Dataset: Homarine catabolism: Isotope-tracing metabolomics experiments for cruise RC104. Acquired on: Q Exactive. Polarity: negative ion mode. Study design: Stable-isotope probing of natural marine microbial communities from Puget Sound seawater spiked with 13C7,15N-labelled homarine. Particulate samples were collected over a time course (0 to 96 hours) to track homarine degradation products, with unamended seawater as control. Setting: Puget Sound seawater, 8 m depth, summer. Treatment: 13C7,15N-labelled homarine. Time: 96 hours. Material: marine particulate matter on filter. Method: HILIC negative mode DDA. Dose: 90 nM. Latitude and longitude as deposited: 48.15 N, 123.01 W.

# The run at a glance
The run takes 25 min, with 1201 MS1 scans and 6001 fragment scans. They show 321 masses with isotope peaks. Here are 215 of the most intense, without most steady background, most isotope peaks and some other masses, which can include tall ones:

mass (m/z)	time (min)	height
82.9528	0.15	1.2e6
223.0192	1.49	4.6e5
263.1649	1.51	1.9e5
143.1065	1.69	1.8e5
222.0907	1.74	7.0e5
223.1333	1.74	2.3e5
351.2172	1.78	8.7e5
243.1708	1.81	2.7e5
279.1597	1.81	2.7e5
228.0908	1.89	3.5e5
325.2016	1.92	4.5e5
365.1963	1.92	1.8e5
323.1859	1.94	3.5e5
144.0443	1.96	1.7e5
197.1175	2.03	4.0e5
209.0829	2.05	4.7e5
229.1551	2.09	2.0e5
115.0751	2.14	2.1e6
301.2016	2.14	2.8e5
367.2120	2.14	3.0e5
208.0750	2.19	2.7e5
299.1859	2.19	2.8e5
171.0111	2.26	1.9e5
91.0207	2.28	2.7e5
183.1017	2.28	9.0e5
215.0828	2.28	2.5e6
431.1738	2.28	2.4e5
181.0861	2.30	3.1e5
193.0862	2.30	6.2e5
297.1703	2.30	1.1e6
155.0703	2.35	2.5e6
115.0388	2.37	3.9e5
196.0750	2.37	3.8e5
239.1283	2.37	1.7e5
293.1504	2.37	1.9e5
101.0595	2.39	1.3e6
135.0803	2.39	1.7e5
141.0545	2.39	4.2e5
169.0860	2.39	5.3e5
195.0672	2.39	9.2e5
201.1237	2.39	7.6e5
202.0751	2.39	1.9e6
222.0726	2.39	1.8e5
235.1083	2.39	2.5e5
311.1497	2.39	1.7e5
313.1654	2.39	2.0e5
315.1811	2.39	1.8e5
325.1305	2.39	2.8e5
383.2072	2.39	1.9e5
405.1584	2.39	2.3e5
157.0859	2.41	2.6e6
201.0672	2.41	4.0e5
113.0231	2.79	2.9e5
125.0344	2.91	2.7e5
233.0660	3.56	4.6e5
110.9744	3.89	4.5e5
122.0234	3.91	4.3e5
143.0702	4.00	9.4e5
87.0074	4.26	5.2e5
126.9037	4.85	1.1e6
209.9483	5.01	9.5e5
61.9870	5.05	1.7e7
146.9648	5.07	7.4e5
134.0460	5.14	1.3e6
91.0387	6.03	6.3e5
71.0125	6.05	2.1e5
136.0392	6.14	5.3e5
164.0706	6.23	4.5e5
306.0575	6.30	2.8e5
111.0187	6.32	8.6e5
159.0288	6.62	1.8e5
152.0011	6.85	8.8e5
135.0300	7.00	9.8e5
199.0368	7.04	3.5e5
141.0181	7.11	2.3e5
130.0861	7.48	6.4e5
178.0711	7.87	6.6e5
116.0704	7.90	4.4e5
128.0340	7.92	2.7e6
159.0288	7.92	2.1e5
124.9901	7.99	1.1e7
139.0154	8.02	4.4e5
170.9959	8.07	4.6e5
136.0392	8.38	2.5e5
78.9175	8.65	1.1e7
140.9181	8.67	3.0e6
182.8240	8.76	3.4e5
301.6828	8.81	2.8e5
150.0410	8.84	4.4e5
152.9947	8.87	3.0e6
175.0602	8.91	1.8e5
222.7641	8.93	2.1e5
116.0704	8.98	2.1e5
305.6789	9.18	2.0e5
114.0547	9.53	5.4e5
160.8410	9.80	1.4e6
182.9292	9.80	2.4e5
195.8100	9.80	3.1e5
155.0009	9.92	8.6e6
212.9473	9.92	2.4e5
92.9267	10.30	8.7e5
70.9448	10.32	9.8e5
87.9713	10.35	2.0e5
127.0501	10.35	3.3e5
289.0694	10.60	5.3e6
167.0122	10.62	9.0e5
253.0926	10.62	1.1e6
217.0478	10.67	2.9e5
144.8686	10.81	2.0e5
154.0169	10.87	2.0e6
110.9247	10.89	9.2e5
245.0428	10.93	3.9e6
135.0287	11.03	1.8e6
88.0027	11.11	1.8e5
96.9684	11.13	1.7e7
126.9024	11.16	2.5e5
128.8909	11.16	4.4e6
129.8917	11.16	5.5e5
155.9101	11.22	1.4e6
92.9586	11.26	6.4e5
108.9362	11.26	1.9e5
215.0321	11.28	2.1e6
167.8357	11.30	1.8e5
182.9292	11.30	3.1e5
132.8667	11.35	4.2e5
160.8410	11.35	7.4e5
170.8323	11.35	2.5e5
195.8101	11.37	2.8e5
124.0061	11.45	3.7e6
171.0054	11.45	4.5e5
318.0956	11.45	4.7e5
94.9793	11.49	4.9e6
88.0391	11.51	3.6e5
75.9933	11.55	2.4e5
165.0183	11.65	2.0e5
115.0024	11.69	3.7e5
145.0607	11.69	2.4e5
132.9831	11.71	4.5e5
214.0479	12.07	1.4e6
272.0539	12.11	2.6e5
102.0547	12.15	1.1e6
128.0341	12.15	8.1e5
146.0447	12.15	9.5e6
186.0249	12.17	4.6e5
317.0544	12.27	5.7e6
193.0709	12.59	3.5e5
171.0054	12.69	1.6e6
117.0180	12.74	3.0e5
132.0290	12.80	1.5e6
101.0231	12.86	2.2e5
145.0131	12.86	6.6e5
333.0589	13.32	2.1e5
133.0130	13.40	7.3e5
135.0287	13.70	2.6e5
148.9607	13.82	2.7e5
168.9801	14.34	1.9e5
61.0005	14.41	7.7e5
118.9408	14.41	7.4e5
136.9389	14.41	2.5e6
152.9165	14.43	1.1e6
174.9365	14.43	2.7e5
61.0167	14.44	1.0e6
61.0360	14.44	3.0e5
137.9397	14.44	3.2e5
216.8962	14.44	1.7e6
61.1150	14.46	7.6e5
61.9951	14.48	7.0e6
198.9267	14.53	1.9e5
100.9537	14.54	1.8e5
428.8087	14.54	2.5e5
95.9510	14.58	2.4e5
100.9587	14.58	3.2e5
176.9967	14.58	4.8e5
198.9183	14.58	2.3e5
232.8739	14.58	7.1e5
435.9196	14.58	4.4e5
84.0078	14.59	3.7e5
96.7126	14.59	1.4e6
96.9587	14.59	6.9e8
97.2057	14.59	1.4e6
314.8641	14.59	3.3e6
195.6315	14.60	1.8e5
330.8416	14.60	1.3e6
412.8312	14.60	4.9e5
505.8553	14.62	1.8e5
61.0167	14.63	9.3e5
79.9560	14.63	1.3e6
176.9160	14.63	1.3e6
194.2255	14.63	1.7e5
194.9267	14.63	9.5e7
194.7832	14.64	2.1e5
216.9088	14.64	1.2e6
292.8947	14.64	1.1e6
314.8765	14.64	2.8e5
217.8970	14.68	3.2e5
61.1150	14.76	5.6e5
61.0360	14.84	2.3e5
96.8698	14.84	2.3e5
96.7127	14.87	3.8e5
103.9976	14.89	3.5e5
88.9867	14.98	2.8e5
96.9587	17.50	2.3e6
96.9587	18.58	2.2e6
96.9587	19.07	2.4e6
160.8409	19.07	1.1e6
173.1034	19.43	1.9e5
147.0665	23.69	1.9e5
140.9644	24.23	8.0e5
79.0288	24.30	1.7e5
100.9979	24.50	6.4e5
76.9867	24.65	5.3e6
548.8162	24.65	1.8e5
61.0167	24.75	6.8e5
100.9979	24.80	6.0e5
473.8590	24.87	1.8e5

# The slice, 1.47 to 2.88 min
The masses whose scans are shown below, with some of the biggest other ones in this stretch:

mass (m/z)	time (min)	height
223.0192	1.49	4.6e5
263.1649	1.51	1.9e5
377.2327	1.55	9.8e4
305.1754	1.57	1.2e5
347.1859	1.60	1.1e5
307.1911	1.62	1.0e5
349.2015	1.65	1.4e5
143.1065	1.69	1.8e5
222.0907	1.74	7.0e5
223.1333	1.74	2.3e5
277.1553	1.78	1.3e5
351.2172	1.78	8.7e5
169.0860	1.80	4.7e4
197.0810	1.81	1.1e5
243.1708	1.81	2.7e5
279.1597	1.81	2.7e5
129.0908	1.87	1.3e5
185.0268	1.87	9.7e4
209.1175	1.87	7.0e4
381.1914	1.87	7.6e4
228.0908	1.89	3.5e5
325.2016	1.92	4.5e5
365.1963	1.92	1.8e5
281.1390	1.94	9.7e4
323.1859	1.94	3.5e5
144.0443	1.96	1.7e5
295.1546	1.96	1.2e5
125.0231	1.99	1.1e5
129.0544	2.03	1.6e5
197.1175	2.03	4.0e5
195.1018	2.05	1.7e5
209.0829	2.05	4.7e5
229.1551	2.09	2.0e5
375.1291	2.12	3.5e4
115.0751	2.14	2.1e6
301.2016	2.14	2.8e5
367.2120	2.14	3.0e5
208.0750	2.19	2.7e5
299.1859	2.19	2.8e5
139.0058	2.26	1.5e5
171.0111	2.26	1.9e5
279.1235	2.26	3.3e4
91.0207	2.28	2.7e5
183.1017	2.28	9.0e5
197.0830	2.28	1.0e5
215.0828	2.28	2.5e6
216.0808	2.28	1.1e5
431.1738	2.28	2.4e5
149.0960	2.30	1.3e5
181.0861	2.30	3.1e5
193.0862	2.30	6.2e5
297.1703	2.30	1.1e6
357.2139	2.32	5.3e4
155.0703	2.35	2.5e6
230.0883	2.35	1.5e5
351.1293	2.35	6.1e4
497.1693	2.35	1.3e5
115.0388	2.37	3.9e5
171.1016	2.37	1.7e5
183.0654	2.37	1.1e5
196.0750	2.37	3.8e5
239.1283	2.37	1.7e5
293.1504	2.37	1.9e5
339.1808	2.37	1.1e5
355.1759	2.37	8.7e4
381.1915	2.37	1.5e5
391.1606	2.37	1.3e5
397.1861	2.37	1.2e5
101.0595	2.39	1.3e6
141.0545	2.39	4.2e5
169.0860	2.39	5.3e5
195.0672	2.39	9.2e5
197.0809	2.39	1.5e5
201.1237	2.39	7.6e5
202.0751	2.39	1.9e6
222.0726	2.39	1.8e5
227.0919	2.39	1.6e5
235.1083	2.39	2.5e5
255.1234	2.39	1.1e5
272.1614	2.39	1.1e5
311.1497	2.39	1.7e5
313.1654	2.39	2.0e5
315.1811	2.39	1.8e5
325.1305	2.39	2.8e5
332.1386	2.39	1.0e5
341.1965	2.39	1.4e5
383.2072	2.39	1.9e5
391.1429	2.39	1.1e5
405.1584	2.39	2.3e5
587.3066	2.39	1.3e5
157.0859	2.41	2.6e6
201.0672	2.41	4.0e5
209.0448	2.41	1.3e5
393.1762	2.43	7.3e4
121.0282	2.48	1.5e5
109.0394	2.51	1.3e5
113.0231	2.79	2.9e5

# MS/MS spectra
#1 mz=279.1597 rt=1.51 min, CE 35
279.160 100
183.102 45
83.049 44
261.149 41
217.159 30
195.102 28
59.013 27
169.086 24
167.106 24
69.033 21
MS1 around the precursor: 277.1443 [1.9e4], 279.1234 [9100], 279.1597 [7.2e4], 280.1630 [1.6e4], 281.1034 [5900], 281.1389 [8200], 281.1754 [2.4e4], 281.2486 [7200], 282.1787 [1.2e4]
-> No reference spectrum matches. No confident formula. By mass alone: 59.013 C2H3O2-.

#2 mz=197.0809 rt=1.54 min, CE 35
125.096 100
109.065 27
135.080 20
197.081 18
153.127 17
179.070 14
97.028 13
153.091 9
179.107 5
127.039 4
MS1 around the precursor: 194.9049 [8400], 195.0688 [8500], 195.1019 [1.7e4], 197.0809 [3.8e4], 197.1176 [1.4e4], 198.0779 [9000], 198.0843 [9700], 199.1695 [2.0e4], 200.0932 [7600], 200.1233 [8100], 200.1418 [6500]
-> Composition C10H13O4-; not identified further. Estimated probability 0.94.
Annotated peaks:
97.028: C5H5O2- (loss of C5H8O2)
109.065: C7H9O- (loss of C3H4O3)
125.096: C8H13O- (loss of C2O3)
127.039: C6H7O3- (loss of C4H6O)
135.080: C9H11O- (loss of CH2O3)
153.091: C9H13O2- (loss of CO2)
179.070: C10H11O3- (loss of H2O)
197.081: C10H13O4- precursor

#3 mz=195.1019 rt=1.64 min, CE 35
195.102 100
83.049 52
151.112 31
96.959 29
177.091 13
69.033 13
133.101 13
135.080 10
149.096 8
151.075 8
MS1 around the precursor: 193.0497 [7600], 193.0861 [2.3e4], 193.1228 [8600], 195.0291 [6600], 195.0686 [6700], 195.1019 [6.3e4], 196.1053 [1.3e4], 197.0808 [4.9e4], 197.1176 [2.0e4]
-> Composition C11H15O3-; not identified further. Estimated probability 1.00.
Annotated peaks:
69.033: C4H5O- (loss of C7H10O2)
83.049: C5H7O- (loss of C6H8O2)
133.101: C10H13- (loss of CH2O3)
135.080: C9H11O- (loss of C2H4O2)
149.096: C10H13O- (loss of CH2O2)
151.075: C9H11O2- (loss of C2H4O)
151.112: C10H15O- (loss of CO2)
177.091: C11H13O2- (loss of H2O)
195.102: C11H15O3- precursor

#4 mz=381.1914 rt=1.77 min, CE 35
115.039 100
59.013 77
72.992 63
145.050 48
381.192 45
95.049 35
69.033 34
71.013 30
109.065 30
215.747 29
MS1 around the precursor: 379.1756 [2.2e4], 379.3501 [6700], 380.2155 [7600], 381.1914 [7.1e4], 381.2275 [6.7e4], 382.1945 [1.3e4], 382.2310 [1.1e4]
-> Composition C20H29O7-; not identified further. Estimated probability 1.00.
Annotated peaks:
59.013: C2H3O2-
69.033: C4H5O-
71.013: C3H3O2-
72.992: C2HO3-
95.049: C6H7O-
109.065: C7H9O-
115.039: C5H7O3-
145.050: C6H9O4-
381.192: C20H29O7- precursor

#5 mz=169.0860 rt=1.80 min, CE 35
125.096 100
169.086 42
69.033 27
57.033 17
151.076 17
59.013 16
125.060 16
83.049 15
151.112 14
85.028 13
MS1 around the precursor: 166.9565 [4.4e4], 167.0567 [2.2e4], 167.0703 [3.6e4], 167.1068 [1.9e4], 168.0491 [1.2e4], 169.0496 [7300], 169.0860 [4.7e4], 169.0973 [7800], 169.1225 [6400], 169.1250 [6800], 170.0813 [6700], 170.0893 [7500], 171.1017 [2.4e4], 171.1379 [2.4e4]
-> Best ion formula, uncertain: C9H13O3-. Possibly formed in the source. Estimated probability 0.71.
Annotated peaks:
57.033: C3H5O- (loss of C6H8O2)
59.013: C2H3O2- (loss of C7H10O)
69.033: C4H5O- (loss of C5H8O2)
83.049: C5H7O- (loss of C4H6O2)
85.028: C4H5O2- (loss of C5H8O)
125.060: C7H9O2- (loss of C2H4O)
125.096: C8H13O- (loss of CO2)
151.076: C9H11O2- (loss of H2O)
169.086: C9H13O3- precursor

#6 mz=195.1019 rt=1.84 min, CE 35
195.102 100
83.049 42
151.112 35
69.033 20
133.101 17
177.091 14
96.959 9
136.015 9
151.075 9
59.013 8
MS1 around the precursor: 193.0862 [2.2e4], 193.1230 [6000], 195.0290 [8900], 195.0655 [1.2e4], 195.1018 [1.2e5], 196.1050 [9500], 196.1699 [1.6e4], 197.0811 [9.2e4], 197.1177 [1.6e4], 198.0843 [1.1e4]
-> Composition C11H15O3-; not identified further. Estimated probability 1.00.
Annotated peaks:
59.013: C2H3O2- (loss of C9H12O)
69.033: C4H5O- (loss of C7H10O2)
83.049: C5H7O- (loss of C6H8O2)
133.101: C10H13- (loss of CH2O3)
151.075: C9H11O2- (loss of C2H4O)
151.112: C10H15O- (loss of CO2)
177.091: C11H13O2- (loss of H2O)
195.102: C11H15O3- precursor

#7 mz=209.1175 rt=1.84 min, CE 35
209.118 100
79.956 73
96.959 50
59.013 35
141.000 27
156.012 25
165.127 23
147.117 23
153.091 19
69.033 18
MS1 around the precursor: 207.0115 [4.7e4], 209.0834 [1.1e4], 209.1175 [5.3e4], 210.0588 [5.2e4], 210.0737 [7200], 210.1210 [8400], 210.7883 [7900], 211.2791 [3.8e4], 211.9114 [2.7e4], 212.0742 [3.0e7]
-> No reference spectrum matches. No confident formula. By mass alone: 165.127 C11H17O-, 153.091 C9H13O2-, 147.117 C11H15-, 59.013 C2H3O2-.

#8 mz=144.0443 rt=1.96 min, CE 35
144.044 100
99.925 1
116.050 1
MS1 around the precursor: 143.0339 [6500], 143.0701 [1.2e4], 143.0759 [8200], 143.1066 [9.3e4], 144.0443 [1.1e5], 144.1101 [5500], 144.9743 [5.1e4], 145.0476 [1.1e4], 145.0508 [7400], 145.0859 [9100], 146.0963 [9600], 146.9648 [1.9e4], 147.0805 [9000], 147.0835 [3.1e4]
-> Composition C9H6NO-; not identified further. A better scan would help confirm this.

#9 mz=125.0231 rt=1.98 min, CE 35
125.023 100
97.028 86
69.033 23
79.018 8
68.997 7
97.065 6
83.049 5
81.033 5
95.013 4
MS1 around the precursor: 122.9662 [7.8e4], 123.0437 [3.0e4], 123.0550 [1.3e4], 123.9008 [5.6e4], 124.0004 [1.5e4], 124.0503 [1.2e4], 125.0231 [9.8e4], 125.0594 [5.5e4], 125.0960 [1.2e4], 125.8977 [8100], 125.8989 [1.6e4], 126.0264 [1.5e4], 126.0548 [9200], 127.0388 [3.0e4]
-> Composition C6H5O3-; not identified further. Estimated probability 0.92.
Annotated peaks:
68.997: C3HO2- (loss of C3H4O)
69.033: C4H5O- (loss of C2O2)
79.018: C5H3O- (loss of CH2O2)
81.033: C5H5O- (loss of CO2)
95.013: C5H3O2- (loss of CH2O)
97.028: C5H5O2- (loss of CO)
125.023: C6H5O3- precursor

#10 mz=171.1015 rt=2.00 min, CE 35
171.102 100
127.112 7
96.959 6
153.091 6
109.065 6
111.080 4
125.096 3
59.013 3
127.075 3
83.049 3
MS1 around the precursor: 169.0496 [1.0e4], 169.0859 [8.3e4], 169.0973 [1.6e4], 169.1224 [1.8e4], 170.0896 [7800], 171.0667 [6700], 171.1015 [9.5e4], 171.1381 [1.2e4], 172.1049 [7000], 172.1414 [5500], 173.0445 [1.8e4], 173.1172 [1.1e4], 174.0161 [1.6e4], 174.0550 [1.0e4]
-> Composition C9H15O3-; not identified further. Estimated probability 1.00.
Annotated peaks:
59.013: C2H3O2- (loss of C7H12O)
83.049: C5H7O- (loss of C4H8O2)
109.065: C7H9O- (loss of C2H6O2)
111.080: C7H11O- (loss of C2H4O2)
125.096: C8H13O- (loss of CH2O2)
127.075: C7H11O2- (loss of C2H4O)
127.112: C8H15O- (loss of CO2)
153.091: C9H13O2- (loss of H2O)
171.102: C9H15O3- precursor

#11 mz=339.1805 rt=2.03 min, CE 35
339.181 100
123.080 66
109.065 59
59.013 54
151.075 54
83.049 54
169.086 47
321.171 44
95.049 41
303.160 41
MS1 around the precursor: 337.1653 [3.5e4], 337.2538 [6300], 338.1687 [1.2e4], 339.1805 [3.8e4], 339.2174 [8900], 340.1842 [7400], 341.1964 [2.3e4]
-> Best ion formula, uncertain: C18H27O6-. Estimated probability 0.90.
Annotated peaks:
59.013: C2H3O2-
83.049: C5H7O-
95.049: C6H7O-
109.065: C7H9O-
123.080: C8H11O-
151.075: C9H11O2- (loss of C9H16O4)
169.086: C9H13O3- (loss of C9H14O3)
339.181: C18H27O6- precursor

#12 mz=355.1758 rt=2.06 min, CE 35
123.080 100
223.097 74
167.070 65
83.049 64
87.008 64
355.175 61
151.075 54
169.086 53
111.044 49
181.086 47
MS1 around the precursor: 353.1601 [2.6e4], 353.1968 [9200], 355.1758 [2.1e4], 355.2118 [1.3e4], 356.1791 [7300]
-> Best ion formula, uncertain: C18H27O7-. Estimated probability 0.81.
Annotated peaks:
83.049: C5H7O-
87.008: C3H3O3-
111.044: C6H7O2-
123.080: C8H11O-
151.075: C9H11O2-
167.070: C9H11O3- (loss of C9H16O4)
169.086: C9H13O3- (loss of C9H14O4)
181.086: C10H13O3- (loss of C8H14O4)
355.175: C18H27O7- precursor

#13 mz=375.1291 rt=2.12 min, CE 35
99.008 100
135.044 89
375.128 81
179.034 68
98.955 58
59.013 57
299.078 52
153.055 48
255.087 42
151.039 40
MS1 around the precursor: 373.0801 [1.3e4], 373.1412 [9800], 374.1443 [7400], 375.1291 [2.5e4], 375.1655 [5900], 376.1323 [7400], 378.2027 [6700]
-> Composition C16H23O10-; not identified further. Estimated probability 0.97. Class: Carboxylic acids and derivatives.
Annotated peaks:
59.013: C2H3O2-
99.008: C4H3O3-
135.044: C8H7O2-
151.039: C8H7O3-
153.055: C8H9O3-
179.034: C9H7O4- (loss of C7H16O6)
375.128: C16H23O10- precursor

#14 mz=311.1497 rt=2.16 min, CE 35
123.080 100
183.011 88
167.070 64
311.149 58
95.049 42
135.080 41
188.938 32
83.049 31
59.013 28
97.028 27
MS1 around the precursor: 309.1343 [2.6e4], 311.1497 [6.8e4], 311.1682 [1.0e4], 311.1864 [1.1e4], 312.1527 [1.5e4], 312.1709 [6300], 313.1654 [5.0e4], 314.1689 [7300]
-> Best ion formula, uncertain: C16H23O6-. Estimated probability 0.78.
Annotated peaks:
59.013: C2H3O2-
83.049: C5H7O-
95.049: C6H7O-
97.028: C5H5O2-
123.080: C8H11O- (loss of C8H12O5)
135.080: C9H11O- (loss of C7H12O5)
167.070: C9H11O3- (loss of C7H12O3)
311.149: C16H23O6- precursor

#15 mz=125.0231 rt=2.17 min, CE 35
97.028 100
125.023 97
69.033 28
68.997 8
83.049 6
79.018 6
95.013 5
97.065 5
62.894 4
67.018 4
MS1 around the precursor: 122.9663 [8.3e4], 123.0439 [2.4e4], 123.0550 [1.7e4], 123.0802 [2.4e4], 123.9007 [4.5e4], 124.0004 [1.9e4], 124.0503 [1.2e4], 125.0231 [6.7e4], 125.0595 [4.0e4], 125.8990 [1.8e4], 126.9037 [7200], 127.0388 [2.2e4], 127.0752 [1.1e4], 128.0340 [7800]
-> Composition C6H5O3-; not identified further. Estimated probability 0.92.
Annotated peaks:
68.997: C3HO2- (loss of C3H4O)
69.033: C4H5O- (loss of C2O2)
79.018: C5H3O- (loss of CH2O2)
95.013: C5H3O2- (loss of CH2O)
97.028: C5H5O2- (loss of CO)
125.023: C6H5O3- precursor

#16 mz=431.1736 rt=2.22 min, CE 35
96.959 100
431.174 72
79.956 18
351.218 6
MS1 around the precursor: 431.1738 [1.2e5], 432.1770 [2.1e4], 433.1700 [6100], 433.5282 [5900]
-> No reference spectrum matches. Formula candidates: C20H31O8S-, score 0.33.

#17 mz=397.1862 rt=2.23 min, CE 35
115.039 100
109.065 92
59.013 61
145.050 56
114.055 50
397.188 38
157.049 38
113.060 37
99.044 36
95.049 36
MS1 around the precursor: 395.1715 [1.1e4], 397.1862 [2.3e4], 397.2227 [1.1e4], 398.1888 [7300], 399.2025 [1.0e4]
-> Best ion formula, uncertain: C20H29O8-. Estimated probability 0.87.
Annotated peaks:
59.013: C2H3O2-
95.049: C6H7O-
99.044: C5H7O2-
109.065: C7H9O-
113.060: C6H9O2-
115.039: C5H7O3-
145.050: C6H9O4-
157.049: C7H9O4-

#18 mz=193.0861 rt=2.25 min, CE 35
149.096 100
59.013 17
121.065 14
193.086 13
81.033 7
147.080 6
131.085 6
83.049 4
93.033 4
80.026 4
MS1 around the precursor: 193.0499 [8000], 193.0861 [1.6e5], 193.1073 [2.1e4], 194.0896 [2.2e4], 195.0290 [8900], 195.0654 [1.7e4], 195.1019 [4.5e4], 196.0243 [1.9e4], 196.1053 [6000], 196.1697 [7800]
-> Best ion formula, uncertain: C11H13O3-. Estimated probability 0.68.
Annotated peaks:
59.013: C2H3O2- (loss of C9H10O)
81.033: C5H5O- (loss of C6H8O2)
83.049: C5H7O- (loss of C6H6O2)
93.033: C6H5O- (loss of C5H8O2)
121.065: C8H9O- (loss of C3H4O2)
131.085: C10H11- (loss of CH2O3)
147.080: C10H11O- (loss of CH2O2)
149.096: C10H13O- (loss of CO2)
193.086: C11H13O3- precursor

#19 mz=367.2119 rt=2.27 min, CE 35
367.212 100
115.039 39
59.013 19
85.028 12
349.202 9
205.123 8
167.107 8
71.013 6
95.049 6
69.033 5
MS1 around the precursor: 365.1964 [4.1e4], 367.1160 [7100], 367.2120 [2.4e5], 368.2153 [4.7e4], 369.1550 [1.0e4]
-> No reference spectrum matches. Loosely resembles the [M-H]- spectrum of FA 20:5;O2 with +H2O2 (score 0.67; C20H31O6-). No confident formula. By mass alone: 167.107 C10H15O2-, 115.039 C5H7O3-, 85.028 C4H5O2-, 71.013 C3H3O2-, 59.013 C2H3O2-.

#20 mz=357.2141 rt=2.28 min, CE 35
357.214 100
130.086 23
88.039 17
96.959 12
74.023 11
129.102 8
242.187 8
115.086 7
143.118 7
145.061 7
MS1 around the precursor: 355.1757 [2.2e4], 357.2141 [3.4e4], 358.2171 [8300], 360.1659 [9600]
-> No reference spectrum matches. No confident formula. By mass alone: 143.118 C7H15N2O-, 130.086 C6H12NO2-, 129.102 C6H13N2O-, 115.086 C5H11N2O-, 88.039 C3H6NO2-, 74.023 C2H4NO2-.

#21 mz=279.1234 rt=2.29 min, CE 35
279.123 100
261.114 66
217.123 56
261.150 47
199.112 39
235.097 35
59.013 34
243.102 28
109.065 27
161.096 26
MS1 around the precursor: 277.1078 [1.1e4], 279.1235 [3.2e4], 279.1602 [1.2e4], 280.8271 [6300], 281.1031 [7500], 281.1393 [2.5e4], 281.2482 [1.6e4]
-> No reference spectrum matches. No confident formula. By mass alone: 59.013 C2H3O2-.

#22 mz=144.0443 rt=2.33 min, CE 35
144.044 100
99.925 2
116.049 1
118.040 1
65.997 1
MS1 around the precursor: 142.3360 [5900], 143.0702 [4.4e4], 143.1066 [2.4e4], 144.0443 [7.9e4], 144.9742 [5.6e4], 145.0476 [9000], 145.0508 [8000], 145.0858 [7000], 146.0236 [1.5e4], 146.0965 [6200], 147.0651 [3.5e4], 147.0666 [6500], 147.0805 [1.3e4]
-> Composition C9H6NO-; not identified further. A better scan would help confirm this.

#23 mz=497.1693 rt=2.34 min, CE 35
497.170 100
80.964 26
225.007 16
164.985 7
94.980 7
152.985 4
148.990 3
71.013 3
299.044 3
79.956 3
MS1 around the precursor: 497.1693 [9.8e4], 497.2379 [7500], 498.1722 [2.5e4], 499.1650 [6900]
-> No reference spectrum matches. No confident formula. By mass alone: 71.013 C3H3O2-.

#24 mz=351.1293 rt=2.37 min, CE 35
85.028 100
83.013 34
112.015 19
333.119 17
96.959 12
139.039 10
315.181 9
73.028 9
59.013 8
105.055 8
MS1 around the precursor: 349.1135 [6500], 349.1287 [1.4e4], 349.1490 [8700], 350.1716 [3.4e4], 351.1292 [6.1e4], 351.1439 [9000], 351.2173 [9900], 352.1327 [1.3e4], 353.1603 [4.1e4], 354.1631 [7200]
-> Best ion formula, uncertain: C14H23O10-. Estimated probability 0.51.
Annotated peaks:
59.013: C2H3O2-
73.028: C3H5O2-
83.013: C4H3O2-
85.028: C4H5O2-
105.055: C4H9O3-
112.015: C5H4O3-•
139.039: C7H7O3-

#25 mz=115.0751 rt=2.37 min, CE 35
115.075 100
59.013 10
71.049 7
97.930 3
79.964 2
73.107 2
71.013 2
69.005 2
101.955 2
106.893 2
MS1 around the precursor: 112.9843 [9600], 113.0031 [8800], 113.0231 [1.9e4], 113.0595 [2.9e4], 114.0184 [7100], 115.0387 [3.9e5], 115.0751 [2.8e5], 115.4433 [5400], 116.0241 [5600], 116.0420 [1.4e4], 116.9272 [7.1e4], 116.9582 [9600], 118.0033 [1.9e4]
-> C6H11O2-; most likely C6H12O2 as [M-H]-. No structure assigned. Estimated probability 0.84. The spectrum may be mixed.
Annotated peaks:
59.013: C2H3O2- (loss of C4H8)
71.013: C3H3O2- (loss of C3H8)
71.049: C4H7O- (loss of C2H4O)
115.075: C6H11O2- precursor
Candidates for C6H12O2 [M-H]-, with the chance of each:
Cyclohexane-1,2-diol, OC1CCCCC1O 13%
Butyl acetate, CCCCOC(C)=O 4%
4-methylpent-2-ene-1,2-diol, CC(C)C=C(O)CO 4%
other 79%

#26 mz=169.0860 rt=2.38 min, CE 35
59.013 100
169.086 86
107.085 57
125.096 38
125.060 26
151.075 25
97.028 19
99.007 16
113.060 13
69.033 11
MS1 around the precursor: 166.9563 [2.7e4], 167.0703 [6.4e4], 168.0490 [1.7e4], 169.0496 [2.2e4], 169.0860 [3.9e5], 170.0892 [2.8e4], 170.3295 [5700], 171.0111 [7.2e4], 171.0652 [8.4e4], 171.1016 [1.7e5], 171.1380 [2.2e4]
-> Composition C9H13O3-; not identified further. Possibly formed in the source. Estimated probability 0.98.
Annotated peaks:
59.013: C2H3O2- (loss of C7H10O)
69.033: C4H5O- (loss of C5H8O2)
97.028: C5H5O2- (loss of C4H8O)
99.007: C4H3O3- (loss of C5H10)
107.085: C8H11- (loss of CH2O3)
113.060: C6H9O2- (loss of C3H4O)
125.060: C7H9O2- (loss of C2H4O)
125.096: C8H13O- (loss of CO2)
151.075: C9H11O2- (loss of H2O)
169.086: C9H13O3- precursor

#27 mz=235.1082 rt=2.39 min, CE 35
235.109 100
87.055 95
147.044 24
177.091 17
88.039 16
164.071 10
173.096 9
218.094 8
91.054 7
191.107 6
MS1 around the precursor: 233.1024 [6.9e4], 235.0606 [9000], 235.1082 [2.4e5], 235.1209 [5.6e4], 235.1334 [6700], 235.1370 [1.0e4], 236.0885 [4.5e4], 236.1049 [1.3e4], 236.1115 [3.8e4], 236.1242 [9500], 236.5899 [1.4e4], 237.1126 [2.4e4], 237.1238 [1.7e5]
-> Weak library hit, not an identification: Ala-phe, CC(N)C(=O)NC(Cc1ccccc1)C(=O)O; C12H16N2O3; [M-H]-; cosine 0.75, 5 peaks. Formula candidates: C12H15N2O3-, score 0.76. The first would be C12H16N2O3 as [M-H]-. Assuming C12H15N2O3-: peaks explained: 164.071 C9H10NO2-, 147.044 C9H7O2-, 91.054 C7H7-, 88.039 C3H6NO2-, 87.055 C3H7N2O-.

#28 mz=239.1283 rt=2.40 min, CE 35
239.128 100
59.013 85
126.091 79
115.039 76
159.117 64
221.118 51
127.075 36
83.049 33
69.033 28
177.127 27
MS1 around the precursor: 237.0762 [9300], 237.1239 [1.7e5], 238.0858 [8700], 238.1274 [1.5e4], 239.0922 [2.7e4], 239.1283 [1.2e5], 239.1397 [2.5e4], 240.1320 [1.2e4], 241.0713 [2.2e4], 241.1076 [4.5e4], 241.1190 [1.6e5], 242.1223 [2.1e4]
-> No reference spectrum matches. No confident formula. By mass alone: 159.117 C12H15-, 127.075 C7H11O2-, 115.039 C5H7O3-, 59.013 C2H3O2-.

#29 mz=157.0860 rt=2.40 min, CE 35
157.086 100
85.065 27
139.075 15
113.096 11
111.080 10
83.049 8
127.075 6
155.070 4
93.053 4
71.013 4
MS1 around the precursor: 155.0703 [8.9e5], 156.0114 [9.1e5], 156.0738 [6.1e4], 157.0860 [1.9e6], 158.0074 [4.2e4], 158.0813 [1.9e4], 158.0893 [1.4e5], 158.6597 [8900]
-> Composition C8H13O3-; not identified further. Estimated probability 0.92.
Annotated peaks:
71.013: C3H3O2- (loss of C5H10O)
83.049: C5H7O- (loss of C3H6O2)
85.065: C5H9O- (loss of C3H4O2)
111.080: C7H11O- (loss of CH2O2)
113.096: C7H13O- (loss of CO2)
127.075: C7H11O2- (loss of CH2O)
139.075: C8H11O2- (loss of H2O)
157.086: C8H13O3- precursor

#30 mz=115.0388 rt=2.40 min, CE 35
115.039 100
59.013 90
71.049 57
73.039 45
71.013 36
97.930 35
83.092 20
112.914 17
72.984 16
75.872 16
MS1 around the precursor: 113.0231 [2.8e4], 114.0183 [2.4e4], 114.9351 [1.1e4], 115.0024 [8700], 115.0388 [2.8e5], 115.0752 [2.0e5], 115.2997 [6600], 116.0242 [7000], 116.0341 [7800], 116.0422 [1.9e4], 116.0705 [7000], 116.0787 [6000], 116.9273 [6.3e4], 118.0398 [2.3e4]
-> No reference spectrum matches. No confident formula. Precursor loses CO2 to 71.049. By mass alone: 73.039 C2H5N2O-, 71.013 C3H3O2-, 59.013 C2H3O2-.

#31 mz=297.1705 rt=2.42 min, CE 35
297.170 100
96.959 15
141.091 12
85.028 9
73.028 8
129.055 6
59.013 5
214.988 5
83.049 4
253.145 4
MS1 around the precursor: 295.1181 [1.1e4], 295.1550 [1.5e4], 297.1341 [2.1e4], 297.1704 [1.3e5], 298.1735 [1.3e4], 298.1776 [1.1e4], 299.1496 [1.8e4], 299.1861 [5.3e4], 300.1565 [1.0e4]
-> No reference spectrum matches. No confident formula. By mass alone: 141.091 C8H13O2-, 129.055 C6H9O3-, 85.028 C4H5O2-, 73.028 C3H5O2-, 59.013 C2H3O2-.

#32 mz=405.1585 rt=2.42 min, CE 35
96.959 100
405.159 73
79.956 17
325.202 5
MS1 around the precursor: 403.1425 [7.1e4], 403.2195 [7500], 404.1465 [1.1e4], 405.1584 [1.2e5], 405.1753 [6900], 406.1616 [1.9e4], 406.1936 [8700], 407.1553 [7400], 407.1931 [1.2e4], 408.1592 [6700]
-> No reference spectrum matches. Formula candidates: C18H29O8S-, score 0.32.

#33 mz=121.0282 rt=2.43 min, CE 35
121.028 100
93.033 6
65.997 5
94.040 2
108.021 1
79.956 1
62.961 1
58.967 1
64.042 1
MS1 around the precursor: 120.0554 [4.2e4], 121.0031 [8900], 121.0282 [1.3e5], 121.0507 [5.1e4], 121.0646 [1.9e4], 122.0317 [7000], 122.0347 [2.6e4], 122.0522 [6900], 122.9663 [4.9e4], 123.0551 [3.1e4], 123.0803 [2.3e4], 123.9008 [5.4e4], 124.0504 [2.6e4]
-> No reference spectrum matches. No confident formula. Precursor loses CO to 93.033.

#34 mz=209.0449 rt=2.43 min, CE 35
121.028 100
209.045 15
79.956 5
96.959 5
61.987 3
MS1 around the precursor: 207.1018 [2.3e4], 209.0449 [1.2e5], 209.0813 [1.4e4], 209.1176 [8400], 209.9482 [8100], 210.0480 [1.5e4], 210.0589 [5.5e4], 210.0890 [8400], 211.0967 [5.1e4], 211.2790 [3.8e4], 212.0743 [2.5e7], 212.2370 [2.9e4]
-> C10H9O5-; most likely C10H10O5 as [M-H]-. No structure assigned. Estimated probability 0.96. Class: Benzene and substituted derivatives.
Annotated peaks:
121.028: C7H5O2- (loss of C3H4O3)
209.045: C10H9O5- precursor
Candidates for C10H10O5 [M-H]-, with the chance of each:
4-[(2-hydroxyethoxy)carbonyl]benzoic acid, O=C(O)c1ccc(C(=O)OCCO)cc1 51%
other 49%

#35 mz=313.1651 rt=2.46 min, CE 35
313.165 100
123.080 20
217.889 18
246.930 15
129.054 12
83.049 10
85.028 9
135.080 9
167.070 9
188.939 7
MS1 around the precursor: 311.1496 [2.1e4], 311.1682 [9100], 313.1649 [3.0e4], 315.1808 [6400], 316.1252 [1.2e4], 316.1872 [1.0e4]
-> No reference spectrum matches. No confident formula. By mass alone: 129.054 C6H9O3-, 85.028 C4H5O2-.

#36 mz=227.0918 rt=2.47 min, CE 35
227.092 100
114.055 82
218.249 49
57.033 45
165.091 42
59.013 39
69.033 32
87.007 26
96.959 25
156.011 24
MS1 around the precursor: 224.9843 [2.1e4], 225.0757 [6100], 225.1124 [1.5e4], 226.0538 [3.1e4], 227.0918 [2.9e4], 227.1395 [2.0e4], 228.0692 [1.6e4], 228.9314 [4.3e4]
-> Best ion formula, uncertain: C11H15O5-. Estimated probability 0.83.
Annotated peaks:
57.033: C3H5O- (loss of C8H10O4)
59.013: C2H3O2- (loss of C9H12O3)
69.033: C4H5O- (loss of C7H10O4)
87.007: C3H3O3- (loss of C8H12O2)
165.091: C10H13O2- (loss of CH2O3)
227.092: C11H15O5- precursor

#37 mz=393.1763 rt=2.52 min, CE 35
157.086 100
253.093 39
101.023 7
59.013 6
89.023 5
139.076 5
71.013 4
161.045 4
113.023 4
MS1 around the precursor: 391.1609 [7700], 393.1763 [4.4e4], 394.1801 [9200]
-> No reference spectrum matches. Formula candidates: C18H25N4O6-, score 0.09. By mass alone: 157.086 C8H13O3-, 101.023 C4H5O3-, 89.023 C3H5O3-, 59.013 C2H3O2-.

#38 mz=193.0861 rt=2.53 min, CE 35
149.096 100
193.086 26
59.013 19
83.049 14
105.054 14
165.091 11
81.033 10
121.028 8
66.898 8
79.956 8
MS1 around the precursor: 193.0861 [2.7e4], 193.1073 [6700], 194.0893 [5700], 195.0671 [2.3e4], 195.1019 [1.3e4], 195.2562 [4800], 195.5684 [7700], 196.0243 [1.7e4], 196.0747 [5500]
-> Best ion formula, uncertain: C11H13O3-. Estimated probability 0.68.
Annotated peaks:
59.013: C2H3O2- (loss of C9H10O)
81.033: C5H5O- (loss of C6H8O2)
83.049: C5H7O- (loss of C6H6O2)
105.054: C4H9O3- (loss of C7H4)
121.028: C7H5O2- (loss of C4H8O)
149.096: C10H13O- (loss of CO2)
165.091: C10H13O2- (loss of CO)
193.086: C11H13O3- precursor

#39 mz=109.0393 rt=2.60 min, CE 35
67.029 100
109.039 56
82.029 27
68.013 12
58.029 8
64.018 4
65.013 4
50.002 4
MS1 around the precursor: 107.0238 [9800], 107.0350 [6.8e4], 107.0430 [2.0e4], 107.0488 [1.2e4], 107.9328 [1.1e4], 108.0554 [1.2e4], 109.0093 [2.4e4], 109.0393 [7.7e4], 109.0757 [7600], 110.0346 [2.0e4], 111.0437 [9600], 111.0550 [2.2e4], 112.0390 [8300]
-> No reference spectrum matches. No confident formula. Precursor loses HCN to 82.029, C2H2O to 67.029. By mass alone: 82.029 C4H4NO-, 68.013 C3H2NO-, 67.029 C3H3N2-.

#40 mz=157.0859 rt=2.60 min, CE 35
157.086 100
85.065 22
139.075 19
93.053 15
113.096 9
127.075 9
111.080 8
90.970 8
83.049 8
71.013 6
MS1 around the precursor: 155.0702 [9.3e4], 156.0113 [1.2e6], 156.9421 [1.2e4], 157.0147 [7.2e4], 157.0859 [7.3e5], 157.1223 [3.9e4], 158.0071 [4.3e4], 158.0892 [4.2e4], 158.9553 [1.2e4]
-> Composition C8H13O3-; not identified further. Estimated probability 0.92.
Annotated peaks:
71.013: C3H3O2- (loss of C5H10O)
83.049: C5H7O- (loss of C3H6O2)
85.065: C5H9O- (loss of C3H4O2)
111.080: C7H11O- (loss of CH2O2)
113.096: C7H13O- (loss of CO2)
127.075: C7H11O2- (loss of CH2O)
139.075: C8H11O2- (loss of H2O)
157.086: C8H13O3- precursor

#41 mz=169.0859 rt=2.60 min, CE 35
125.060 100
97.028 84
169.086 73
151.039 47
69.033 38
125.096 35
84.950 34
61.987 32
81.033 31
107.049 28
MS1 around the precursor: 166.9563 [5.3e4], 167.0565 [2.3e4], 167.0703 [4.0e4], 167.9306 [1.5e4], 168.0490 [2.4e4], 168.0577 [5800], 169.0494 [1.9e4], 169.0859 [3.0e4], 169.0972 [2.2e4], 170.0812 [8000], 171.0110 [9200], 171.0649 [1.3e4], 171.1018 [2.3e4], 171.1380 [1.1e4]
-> Best ion formula, uncertain: C9H13O3-. Estimated probability 0.84. The spectrum may be mixed.
Annotated peaks:
69.033: C4H5O- (loss of C5H8O2)
81.033: C5H5O- (loss of C4H8O2)
97.028: C5H5O2- (loss of C4H8O)
107.049: C7H7O- (loss of C2H6O2)
125.060: C7H9O2- (loss of C2H4O)
125.096: C8H13O- (loss of CO2)
169.086: C9H13O3- precursor

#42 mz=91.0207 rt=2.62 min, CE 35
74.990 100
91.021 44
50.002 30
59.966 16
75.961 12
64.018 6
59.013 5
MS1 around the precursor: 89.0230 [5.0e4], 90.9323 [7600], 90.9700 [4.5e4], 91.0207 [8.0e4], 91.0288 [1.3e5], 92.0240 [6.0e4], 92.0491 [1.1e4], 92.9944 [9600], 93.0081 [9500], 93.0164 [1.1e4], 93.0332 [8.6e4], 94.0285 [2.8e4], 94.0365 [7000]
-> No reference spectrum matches. No confident formula. The spectrum may be mixed.

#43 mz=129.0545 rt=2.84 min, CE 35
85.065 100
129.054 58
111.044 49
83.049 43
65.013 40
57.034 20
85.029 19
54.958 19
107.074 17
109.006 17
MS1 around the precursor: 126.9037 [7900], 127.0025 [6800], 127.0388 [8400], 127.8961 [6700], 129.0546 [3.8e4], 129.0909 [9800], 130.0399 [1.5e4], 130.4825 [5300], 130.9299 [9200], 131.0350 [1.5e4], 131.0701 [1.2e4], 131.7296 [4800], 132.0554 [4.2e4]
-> Composition C6H9O3-; not identified further. Estimated probability 0.91.
Annotated peaks:
57.034: C3H5O- (loss of C3H4O2)
83.049: C5H7O- (loss of CH2O2)
85.029: C4H5O2- (loss of C2H4O)
85.065: C5H9O- (loss of CO2)
111.044: C6H7O2- (loss of H2O)
129.054: C6H9O3- precursor

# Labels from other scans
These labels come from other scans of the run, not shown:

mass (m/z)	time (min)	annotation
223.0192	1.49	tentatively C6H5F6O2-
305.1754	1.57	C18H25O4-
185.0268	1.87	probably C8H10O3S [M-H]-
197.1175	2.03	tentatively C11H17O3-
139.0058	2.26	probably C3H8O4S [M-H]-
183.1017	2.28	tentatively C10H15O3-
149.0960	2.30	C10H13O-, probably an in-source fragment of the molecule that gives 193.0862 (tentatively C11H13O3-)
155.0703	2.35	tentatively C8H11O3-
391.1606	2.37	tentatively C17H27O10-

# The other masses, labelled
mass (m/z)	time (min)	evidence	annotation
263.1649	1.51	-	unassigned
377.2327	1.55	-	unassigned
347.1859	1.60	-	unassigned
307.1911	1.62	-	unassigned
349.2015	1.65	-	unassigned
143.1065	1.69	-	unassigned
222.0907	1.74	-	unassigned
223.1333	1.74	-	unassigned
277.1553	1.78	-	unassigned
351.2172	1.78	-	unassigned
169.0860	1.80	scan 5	tentatively C9H13O3-
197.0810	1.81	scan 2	C10H13O4-
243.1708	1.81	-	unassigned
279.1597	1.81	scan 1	unassigned
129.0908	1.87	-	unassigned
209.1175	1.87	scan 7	unassigned
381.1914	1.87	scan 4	C20H29O7-
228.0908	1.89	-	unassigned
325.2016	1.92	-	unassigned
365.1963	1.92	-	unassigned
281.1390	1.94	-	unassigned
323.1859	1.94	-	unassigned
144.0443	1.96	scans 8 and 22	probably C9H6NO-
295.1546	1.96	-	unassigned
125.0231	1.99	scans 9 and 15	C6H5O3-
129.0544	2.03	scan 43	C6H9O3-
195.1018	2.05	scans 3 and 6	C11H15O3-
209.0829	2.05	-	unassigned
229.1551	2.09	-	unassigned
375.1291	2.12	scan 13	C16H23O10-
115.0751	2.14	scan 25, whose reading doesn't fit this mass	unassigned
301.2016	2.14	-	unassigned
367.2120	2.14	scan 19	unassigned
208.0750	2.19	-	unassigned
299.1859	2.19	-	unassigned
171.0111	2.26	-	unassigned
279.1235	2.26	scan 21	unassigned
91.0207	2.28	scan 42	unassigned
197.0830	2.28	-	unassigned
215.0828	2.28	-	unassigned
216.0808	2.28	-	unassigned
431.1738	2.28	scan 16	unassigned
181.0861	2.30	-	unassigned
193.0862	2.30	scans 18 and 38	tentatively C11H13O3-
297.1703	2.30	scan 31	unassigned
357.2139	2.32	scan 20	unassigned
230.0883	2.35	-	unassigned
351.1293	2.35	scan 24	tentatively C14H23O10-
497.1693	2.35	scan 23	unassigned
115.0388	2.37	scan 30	unassigned
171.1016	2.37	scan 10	C9H15O3-
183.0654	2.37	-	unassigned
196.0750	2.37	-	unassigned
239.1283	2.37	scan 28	unassigned
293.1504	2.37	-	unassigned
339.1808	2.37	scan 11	tentatively C18H27O6-
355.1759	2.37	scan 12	tentatively C18H27O7-
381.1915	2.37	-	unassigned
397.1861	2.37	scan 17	tentatively C20H29O8-
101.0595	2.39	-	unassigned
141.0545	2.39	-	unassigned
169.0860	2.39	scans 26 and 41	probably C9H13O3-
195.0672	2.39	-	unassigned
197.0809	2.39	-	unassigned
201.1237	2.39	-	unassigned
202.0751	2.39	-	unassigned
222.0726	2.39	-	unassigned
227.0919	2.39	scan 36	tentatively C11H15O5-
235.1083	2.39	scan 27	unassigned
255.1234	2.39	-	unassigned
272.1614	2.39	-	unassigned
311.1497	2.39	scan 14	tentatively C16H23O6-
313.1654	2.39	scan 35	unassigned
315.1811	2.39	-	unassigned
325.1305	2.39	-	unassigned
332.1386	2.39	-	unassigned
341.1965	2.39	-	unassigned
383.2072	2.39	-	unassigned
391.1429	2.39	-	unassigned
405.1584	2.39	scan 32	unassigned
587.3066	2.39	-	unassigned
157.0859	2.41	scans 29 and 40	C8H13O3-
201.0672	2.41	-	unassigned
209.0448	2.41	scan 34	probably C10H10O5 [M-H]-
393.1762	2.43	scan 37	unassigned
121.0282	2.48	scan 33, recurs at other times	unassigned (perhaps background, or a peak's tail)
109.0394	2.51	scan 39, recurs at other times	unassigned (perhaps background, or a peak's tail)
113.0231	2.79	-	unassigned